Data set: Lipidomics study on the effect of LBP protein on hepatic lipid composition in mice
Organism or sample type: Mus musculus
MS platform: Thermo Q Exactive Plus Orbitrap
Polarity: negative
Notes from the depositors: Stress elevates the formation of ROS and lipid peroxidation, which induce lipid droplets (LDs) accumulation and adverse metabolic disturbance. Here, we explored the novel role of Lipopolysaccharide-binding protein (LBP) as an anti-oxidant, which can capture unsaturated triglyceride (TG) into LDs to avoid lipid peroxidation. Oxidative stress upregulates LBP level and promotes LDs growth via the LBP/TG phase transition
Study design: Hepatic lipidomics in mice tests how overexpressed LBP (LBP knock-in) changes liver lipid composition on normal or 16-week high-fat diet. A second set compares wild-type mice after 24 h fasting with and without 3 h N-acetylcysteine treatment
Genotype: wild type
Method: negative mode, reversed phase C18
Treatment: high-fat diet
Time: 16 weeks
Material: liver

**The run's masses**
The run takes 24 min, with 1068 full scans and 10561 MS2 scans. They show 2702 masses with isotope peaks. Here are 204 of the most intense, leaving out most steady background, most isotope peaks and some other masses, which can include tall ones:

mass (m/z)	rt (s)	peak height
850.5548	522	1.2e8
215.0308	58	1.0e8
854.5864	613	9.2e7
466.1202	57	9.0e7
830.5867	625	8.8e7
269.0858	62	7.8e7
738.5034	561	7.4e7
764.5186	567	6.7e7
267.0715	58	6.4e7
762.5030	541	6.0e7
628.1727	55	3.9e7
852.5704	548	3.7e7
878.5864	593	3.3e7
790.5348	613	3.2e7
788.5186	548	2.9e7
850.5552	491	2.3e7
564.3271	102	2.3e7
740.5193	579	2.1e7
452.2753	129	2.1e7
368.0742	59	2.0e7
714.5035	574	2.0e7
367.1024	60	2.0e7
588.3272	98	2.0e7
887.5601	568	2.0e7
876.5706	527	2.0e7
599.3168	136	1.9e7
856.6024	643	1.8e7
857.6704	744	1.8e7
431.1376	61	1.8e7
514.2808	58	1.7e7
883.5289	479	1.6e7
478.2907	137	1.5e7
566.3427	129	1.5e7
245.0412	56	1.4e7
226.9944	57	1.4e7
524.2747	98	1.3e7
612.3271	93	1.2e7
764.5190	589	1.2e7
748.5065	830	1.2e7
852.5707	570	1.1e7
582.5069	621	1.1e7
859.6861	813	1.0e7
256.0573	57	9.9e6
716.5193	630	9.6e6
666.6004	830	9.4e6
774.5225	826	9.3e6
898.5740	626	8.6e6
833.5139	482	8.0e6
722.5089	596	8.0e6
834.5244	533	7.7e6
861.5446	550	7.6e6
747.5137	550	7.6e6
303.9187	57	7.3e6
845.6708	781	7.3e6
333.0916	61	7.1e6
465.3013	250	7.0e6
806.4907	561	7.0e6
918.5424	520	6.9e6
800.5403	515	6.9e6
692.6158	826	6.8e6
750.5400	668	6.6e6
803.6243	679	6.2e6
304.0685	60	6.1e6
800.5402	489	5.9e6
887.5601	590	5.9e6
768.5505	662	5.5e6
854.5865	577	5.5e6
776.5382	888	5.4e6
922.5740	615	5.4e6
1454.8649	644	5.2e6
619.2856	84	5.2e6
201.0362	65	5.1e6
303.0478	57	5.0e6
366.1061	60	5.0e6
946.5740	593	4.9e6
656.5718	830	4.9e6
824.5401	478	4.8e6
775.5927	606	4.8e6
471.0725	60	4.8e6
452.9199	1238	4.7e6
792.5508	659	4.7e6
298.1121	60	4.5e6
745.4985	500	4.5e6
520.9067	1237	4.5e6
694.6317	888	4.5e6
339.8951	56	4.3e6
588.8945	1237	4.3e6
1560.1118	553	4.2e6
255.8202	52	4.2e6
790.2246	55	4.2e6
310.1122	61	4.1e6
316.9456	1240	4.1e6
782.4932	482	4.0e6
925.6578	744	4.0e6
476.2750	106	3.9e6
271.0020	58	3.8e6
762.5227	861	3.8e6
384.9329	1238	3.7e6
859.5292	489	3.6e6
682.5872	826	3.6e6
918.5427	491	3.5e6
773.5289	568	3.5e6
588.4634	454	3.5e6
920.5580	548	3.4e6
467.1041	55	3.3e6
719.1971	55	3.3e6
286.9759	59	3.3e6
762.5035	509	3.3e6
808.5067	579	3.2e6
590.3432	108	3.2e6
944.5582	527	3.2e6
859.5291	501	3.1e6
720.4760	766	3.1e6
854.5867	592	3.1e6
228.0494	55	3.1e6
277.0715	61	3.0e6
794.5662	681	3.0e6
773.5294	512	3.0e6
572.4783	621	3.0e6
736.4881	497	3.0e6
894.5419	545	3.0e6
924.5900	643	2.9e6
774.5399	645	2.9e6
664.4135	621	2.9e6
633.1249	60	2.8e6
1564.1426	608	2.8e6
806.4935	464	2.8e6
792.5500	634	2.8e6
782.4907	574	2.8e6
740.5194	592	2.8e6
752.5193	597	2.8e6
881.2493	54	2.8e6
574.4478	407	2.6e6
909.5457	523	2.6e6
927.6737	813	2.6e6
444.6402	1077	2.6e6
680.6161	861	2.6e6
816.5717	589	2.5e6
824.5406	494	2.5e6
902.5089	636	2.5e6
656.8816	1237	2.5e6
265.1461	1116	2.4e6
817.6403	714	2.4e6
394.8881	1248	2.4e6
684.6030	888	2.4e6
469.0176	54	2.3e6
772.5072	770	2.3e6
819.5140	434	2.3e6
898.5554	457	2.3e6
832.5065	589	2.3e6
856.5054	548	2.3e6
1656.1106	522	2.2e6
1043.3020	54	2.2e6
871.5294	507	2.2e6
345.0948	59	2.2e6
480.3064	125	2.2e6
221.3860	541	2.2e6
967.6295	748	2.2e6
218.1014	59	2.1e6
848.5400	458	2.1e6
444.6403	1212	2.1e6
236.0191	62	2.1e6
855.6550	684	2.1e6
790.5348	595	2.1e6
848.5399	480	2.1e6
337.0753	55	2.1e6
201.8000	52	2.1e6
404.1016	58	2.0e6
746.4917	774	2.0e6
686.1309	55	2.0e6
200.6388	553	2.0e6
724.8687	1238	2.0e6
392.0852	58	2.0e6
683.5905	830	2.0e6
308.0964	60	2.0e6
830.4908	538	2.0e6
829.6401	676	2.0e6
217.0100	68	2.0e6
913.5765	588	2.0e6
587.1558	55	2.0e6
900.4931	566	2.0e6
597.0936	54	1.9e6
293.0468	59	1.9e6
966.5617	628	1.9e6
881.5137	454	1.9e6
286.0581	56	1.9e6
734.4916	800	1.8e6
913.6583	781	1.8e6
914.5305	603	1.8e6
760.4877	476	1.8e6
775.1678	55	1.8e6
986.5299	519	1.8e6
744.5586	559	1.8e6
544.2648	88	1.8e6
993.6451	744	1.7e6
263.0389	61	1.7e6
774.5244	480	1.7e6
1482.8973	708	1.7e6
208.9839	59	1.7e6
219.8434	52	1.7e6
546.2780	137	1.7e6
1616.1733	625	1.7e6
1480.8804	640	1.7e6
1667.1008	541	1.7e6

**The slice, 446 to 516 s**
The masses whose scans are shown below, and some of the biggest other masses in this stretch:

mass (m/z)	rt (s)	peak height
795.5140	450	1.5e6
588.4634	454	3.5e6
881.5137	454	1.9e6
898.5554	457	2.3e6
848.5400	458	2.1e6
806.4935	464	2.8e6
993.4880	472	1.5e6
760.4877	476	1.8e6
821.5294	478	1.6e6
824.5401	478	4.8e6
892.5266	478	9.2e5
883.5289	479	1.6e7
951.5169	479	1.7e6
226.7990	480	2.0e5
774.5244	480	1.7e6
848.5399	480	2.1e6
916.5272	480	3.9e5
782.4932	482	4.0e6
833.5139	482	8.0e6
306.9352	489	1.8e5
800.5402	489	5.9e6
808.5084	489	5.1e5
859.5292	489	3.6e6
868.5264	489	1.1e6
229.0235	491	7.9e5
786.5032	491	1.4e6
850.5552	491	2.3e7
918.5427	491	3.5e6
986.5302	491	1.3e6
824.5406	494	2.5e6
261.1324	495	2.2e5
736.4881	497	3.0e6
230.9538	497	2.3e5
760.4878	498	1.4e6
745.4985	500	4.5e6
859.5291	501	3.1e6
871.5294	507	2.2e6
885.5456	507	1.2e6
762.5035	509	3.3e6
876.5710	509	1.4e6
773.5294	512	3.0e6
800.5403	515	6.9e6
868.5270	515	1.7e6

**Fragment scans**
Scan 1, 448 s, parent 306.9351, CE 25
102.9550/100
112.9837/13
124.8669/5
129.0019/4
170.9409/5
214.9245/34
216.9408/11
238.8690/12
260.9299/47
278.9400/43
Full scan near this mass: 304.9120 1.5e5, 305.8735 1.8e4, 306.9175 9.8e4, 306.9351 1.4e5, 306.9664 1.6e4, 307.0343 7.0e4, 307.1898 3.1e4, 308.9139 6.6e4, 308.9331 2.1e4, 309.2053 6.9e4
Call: Reads as inorganic or metal-containing ion. The spectrum may be mixed.

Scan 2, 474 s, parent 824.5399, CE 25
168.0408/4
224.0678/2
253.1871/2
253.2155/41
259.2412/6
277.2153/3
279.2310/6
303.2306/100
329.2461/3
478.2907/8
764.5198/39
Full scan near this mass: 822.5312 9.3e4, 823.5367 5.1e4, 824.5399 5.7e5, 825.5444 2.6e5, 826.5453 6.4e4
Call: The fragments point to phosphatidylcholine: PC 16:1_20:4, C44H78NO8P, [M+HCOO]-.
Peaks:
- m/z 764.5198 C43H75NO8P-
- m/z 478.2907 C23H45NO7P-
- m/z 303.2306 C20H31O2-
- m/z 279.2310 C18H31O2-
- m/z 259.2412 C19H31-
- m/z 253.2155 C16H29O2-

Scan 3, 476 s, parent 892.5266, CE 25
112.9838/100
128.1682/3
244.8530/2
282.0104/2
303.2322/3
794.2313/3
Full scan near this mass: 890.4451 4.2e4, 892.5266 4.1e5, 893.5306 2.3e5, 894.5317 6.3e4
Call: Appears at about the same time as scan 2, and together they fit one molecule, C44H78NO8P, as [M+HCOO]- there and [M+HCOO+HCOONa]- here. So this ion is probably C46H80NNaO12P-.
Peaks:
- m/z 112.9838 C2H2NaO4-

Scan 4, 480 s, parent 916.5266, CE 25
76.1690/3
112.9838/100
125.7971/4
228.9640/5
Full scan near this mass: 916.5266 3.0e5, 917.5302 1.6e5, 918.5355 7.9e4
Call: Tentative composition C48H80NNaO12P-. This ion alone may not settle the call.
Peaks:
- m/z 112.9838 C2H2NaO4-

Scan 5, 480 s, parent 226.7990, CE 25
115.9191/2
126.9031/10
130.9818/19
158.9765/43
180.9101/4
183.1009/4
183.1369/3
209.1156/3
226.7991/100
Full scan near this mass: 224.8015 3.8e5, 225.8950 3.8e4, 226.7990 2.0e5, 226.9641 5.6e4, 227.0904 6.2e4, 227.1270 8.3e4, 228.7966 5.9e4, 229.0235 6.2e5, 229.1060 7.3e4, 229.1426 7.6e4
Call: Reads as inorganic or metal-containing ion. The spectrum may be mixed.

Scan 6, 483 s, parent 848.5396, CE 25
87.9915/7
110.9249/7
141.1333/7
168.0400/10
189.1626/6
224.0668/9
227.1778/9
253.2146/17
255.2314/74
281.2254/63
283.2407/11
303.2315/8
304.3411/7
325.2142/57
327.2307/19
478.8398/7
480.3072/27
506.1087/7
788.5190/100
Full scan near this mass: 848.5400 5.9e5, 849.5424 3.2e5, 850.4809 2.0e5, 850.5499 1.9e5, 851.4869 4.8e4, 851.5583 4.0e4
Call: A weak lead: PC 38:7, C46H78NO8P, [M+HCOO]-.
Peaks:
- m/z 788.5190 C45H75NO8P-
- m/z 327.2307 C22H31O2-
- m/z 325.2142 C22H29O2-
- m/z 303.2315 C20H31O2-
- m/z 283.2407 C21H31-
- m/z 281.2254 C21H29-
- m/z 255.2314 C16H31O2-
- m/z 253.2146 C16H29O2-
- m/z 227.1778 C17H23-
- m/z 224.0668 C7H15NO5P-
- m/z 189.1626 C14H21-

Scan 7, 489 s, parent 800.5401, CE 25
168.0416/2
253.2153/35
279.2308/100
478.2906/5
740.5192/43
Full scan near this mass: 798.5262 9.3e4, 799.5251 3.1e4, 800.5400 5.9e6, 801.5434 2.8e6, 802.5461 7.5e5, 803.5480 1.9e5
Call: phosphatidylcholine; PC 16:1_18:2; C42H78NO8P; [M+HCOO]-.
Peaks:
- m/z 740.5192 C41H75NO8P-
- m/z 478.2906 C23H45NO7P-
- m/z 279.2308 C18H31O2-
- m/z 253.2153 C16H29O2-

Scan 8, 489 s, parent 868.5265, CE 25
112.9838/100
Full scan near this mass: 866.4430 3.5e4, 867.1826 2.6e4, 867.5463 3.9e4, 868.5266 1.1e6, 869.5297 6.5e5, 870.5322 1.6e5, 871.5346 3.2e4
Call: Comes out with scan 7, and together they fit one molecule, C42H78NO8P, as [M+HCOO]- there and [M+HCOO+HCOONa]- here. The ion is then C44H80NNaO12P-.
Peaks:
- m/z 112.9838 C2H2NaO4-

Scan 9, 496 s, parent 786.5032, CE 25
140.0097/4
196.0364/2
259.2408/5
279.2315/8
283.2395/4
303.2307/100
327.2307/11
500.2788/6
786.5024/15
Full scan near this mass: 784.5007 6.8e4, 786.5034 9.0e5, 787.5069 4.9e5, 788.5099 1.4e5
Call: Lipid: PE 20:4_20:4 (C45H74NO8P, [M-H]-).
Peaks:
- m/z 786.5024 C45H73NO8P- (precursor)
- m/z 327.2307 C22H31O2-
- m/z 303.2307 C20H31O2-
- m/z 279.2315 C18H31O2-
- m/z 259.2408 C19H31-

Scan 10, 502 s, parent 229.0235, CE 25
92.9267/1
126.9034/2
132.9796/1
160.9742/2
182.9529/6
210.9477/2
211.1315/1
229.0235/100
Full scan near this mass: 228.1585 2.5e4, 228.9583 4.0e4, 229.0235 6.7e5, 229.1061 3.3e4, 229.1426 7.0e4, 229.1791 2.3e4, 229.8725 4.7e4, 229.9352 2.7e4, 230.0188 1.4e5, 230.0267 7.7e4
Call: Reads as inorganic or metal-containing ion.

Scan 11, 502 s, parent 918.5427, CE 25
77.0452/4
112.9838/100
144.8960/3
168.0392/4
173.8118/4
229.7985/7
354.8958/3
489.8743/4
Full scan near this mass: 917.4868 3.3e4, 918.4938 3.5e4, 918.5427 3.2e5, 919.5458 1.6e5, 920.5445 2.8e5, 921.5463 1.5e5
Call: Tentative composition C48H82NNaO12P-. This ion alone may not settle the call.
Peaks:
- m/z 112.9838 C2H2NaO4-

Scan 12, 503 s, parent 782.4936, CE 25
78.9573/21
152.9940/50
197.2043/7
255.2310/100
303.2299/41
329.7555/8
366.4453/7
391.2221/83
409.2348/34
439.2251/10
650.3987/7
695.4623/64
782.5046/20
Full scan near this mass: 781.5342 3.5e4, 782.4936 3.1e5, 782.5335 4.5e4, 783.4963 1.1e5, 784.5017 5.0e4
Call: [M-H]- of PS 16:0_20:4, C42H74NO10P (rule-based lipid annotation).
Peaks:
- m/z 650.3987 C32H61NO10P-
- m/z 409.2348 C26H33O4-
- m/z 391.2221 C19H36O6P-
- m/z 303.2299 C20H31O2-
- m/z 255.2310 C16H31O2-
- m/z 152.9940 C3H6O5P-

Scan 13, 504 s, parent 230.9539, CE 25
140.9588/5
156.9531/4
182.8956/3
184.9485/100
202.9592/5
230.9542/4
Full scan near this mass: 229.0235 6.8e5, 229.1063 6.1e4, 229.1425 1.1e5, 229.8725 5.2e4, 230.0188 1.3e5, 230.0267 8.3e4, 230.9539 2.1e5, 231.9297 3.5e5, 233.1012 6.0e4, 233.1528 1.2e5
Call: Reads as inorganic or metal-containing ion.

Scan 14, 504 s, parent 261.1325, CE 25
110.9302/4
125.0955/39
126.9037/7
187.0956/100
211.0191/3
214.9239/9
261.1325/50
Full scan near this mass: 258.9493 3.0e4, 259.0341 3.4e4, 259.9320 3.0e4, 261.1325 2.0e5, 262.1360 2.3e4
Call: Ion formula C12H21O6-; adduct and structure open.
Peaks:
- m/z 261.1325 C12H21O6- (precursor)
- m/z 187.0956 C9H15O4-
- m/z 125.0955 C8H13O-

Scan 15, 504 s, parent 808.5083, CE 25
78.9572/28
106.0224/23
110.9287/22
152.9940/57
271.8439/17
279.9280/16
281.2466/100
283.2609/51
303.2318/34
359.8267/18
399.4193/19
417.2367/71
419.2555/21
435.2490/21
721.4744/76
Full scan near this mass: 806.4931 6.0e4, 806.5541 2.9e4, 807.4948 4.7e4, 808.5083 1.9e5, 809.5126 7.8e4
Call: Fragments are those of a phosphatidylserine. Mass fits PS 18:1_20:4, C44H76NO10P, as [M-H]-.
Peaks:
- m/z 721.4744 C41H70O8P-
- m/z 435.2490 C21H40O7P-
- m/z 419.2555 C28H35O3-
- m/z 417.2367 C21H38O6P-
- m/z 281.2466 C18H33O2-
- m/z 152.9940 C3H6O5P-

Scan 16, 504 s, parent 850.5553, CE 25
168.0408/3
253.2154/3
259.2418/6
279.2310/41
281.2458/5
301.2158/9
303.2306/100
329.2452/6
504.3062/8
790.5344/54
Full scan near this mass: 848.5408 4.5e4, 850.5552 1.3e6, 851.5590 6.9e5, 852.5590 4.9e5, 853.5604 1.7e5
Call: PC 18:2_20:4, C46H80NO8P, [M+HCOO]-; phosphatidylcholine by its class-specific fragments.
Peaks:
- m/z 790.5344 C45H77NO8P-
- m/z 504.3062 C25H47NO7P-
- m/z 329.2452 C22H33O2-
- m/z 303.2306 C20H31O2-
- m/z 301.2158 C20H29O2-
- m/z 281.2458 C18H33O2-
- m/z 279.2310 C18H31O2-
- m/z 259.2418 C19H31-

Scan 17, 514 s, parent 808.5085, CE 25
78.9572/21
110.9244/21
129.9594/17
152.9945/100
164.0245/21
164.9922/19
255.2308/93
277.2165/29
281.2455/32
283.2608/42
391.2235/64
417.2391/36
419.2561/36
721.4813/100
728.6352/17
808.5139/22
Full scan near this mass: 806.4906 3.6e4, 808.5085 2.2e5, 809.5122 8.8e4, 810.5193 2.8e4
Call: Ion formula C44H75NO10P-; adduct and structure open.
Peaks:
- m/z 808.5139 C44H75NO10P- (precursor)
- m/z 419.2561 C28H35O3-
- m/z 391.2235 C19H36O6P-
- m/z 281.2455 C18H33O2-
- m/z 255.2308 C16H31O2-
- m/z 152.9945 C3H6O5P-

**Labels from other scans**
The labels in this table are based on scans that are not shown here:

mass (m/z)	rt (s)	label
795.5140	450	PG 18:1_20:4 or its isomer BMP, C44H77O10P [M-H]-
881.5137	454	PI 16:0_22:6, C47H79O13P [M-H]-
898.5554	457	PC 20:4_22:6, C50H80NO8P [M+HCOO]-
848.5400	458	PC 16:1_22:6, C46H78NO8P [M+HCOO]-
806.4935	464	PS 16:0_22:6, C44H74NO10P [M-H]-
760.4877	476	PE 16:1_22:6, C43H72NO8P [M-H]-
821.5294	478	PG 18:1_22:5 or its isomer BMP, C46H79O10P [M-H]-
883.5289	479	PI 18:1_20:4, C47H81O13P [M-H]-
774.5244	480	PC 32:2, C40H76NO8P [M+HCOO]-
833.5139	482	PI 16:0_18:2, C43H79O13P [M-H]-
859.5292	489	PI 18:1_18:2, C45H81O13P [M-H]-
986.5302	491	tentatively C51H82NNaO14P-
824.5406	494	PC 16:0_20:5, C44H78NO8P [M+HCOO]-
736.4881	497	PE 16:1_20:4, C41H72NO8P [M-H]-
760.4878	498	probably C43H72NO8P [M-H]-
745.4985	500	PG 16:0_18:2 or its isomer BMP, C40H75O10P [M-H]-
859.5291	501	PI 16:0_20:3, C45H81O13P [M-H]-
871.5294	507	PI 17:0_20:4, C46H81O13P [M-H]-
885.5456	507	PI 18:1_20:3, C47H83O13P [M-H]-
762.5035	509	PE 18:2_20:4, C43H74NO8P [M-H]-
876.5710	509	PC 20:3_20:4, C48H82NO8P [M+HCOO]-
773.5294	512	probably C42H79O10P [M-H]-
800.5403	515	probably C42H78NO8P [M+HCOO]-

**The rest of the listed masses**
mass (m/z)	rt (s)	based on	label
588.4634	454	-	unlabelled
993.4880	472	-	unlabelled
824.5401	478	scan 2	PC 16:1_20:4, C44H78NO8P [M+HCOO]-
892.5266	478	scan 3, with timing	probably [M+HCOO+HCOONa]- of the molecule that gives 824.5401 (PC 16:1_20:4)
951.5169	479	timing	probably [M-H+HCOONa]- of the molecule that gives 883.5289 (PI 18:1_20:4)
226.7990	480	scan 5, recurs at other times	probably an inorganic or metal-containing ion (perhaps background, or a peak's tail)
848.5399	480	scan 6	tentatively PC 38:7, C46H78NO8P [M+HCOO]-
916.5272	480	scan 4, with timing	probably [M+HCOO+HCOONa]- of the molecule that gives 848.5399 (tentatively PC 38:7)
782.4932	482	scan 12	PS 16:0_20:4, C42H74NO10P [M-H]-
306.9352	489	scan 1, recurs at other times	probably an inorganic or metal-containing ion (perhaps background, or a peak's tail)
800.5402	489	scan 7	PC 16:1_18:2, C42H78NO8P [M+HCOO]-
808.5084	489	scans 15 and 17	PS 18:1_20:4, C44H76NO10P [M-H]-
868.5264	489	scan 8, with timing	probably [M+HCOO+HCOONa]- of the molecule that gives 800.5402 (PC 16:1_18:2)
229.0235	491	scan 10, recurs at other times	probably an inorganic or metal-containing ion (perhaps background, or a peak's tail)
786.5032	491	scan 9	PE 20:4_20:4, C45H74NO8P [M-H]-
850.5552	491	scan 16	PC 18:2_20:4, C46H80NO8P [M+HCOO]-
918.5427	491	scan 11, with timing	probably [M+HCOO+HCOONa]- of the molecule that gives 850.5552 (PC 18:2_20:4)
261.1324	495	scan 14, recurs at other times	C12H21O6- (perhaps background, or a peak's tail)
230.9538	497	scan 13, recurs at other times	probably an inorganic or metal-containing ion (perhaps background, or a peak's tail)
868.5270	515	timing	probably [M+HCOO+HCOONa]- of the molecule that gives 800.5403 (C42H78NO8P)

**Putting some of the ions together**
- At 478 s, 2 masses probably come from one molecule, PC 16:1_20:4 (C44H78NO8P): 824.5401 [M+HCOO]- and 892.5266 [M+HCOO+HCOONa]-.
- At 479 s, 2 masses probably come from one molecule, PI 18:1_20:4 (C47H81O13P): 883.5289 [M-H]- and 951.5169 [M-H+HCOONa]-.
- At 480 s, 2 masses probably come from one molecule, tentatively PC 38:7 (C46H78NO8P): 848.5399 [M+HCOO]- and 916.5272 [M+HCOO+HCOONa]-.
- At 489 s, 2 masses probably come from one molecule, PC 16:1_18:2 (C42H78NO8P): 800.5402 [M+HCOO]- and 868.5264 [M+HCOO+HCOONa]-.
- At 491 s, 2 masses probably come from one molecule, PC 18:2_20:4 (C46H80NO8P): 850.5552 [M+HCOO]- and 918.5427 [M+HCOO+HCOONa]-.
- At 515 s, 2 masses probably come from one molecule, C42H78NO8P: 800.5403 [M+HCOO]- and 868.5270 [M+HCOO+HCOONa]-.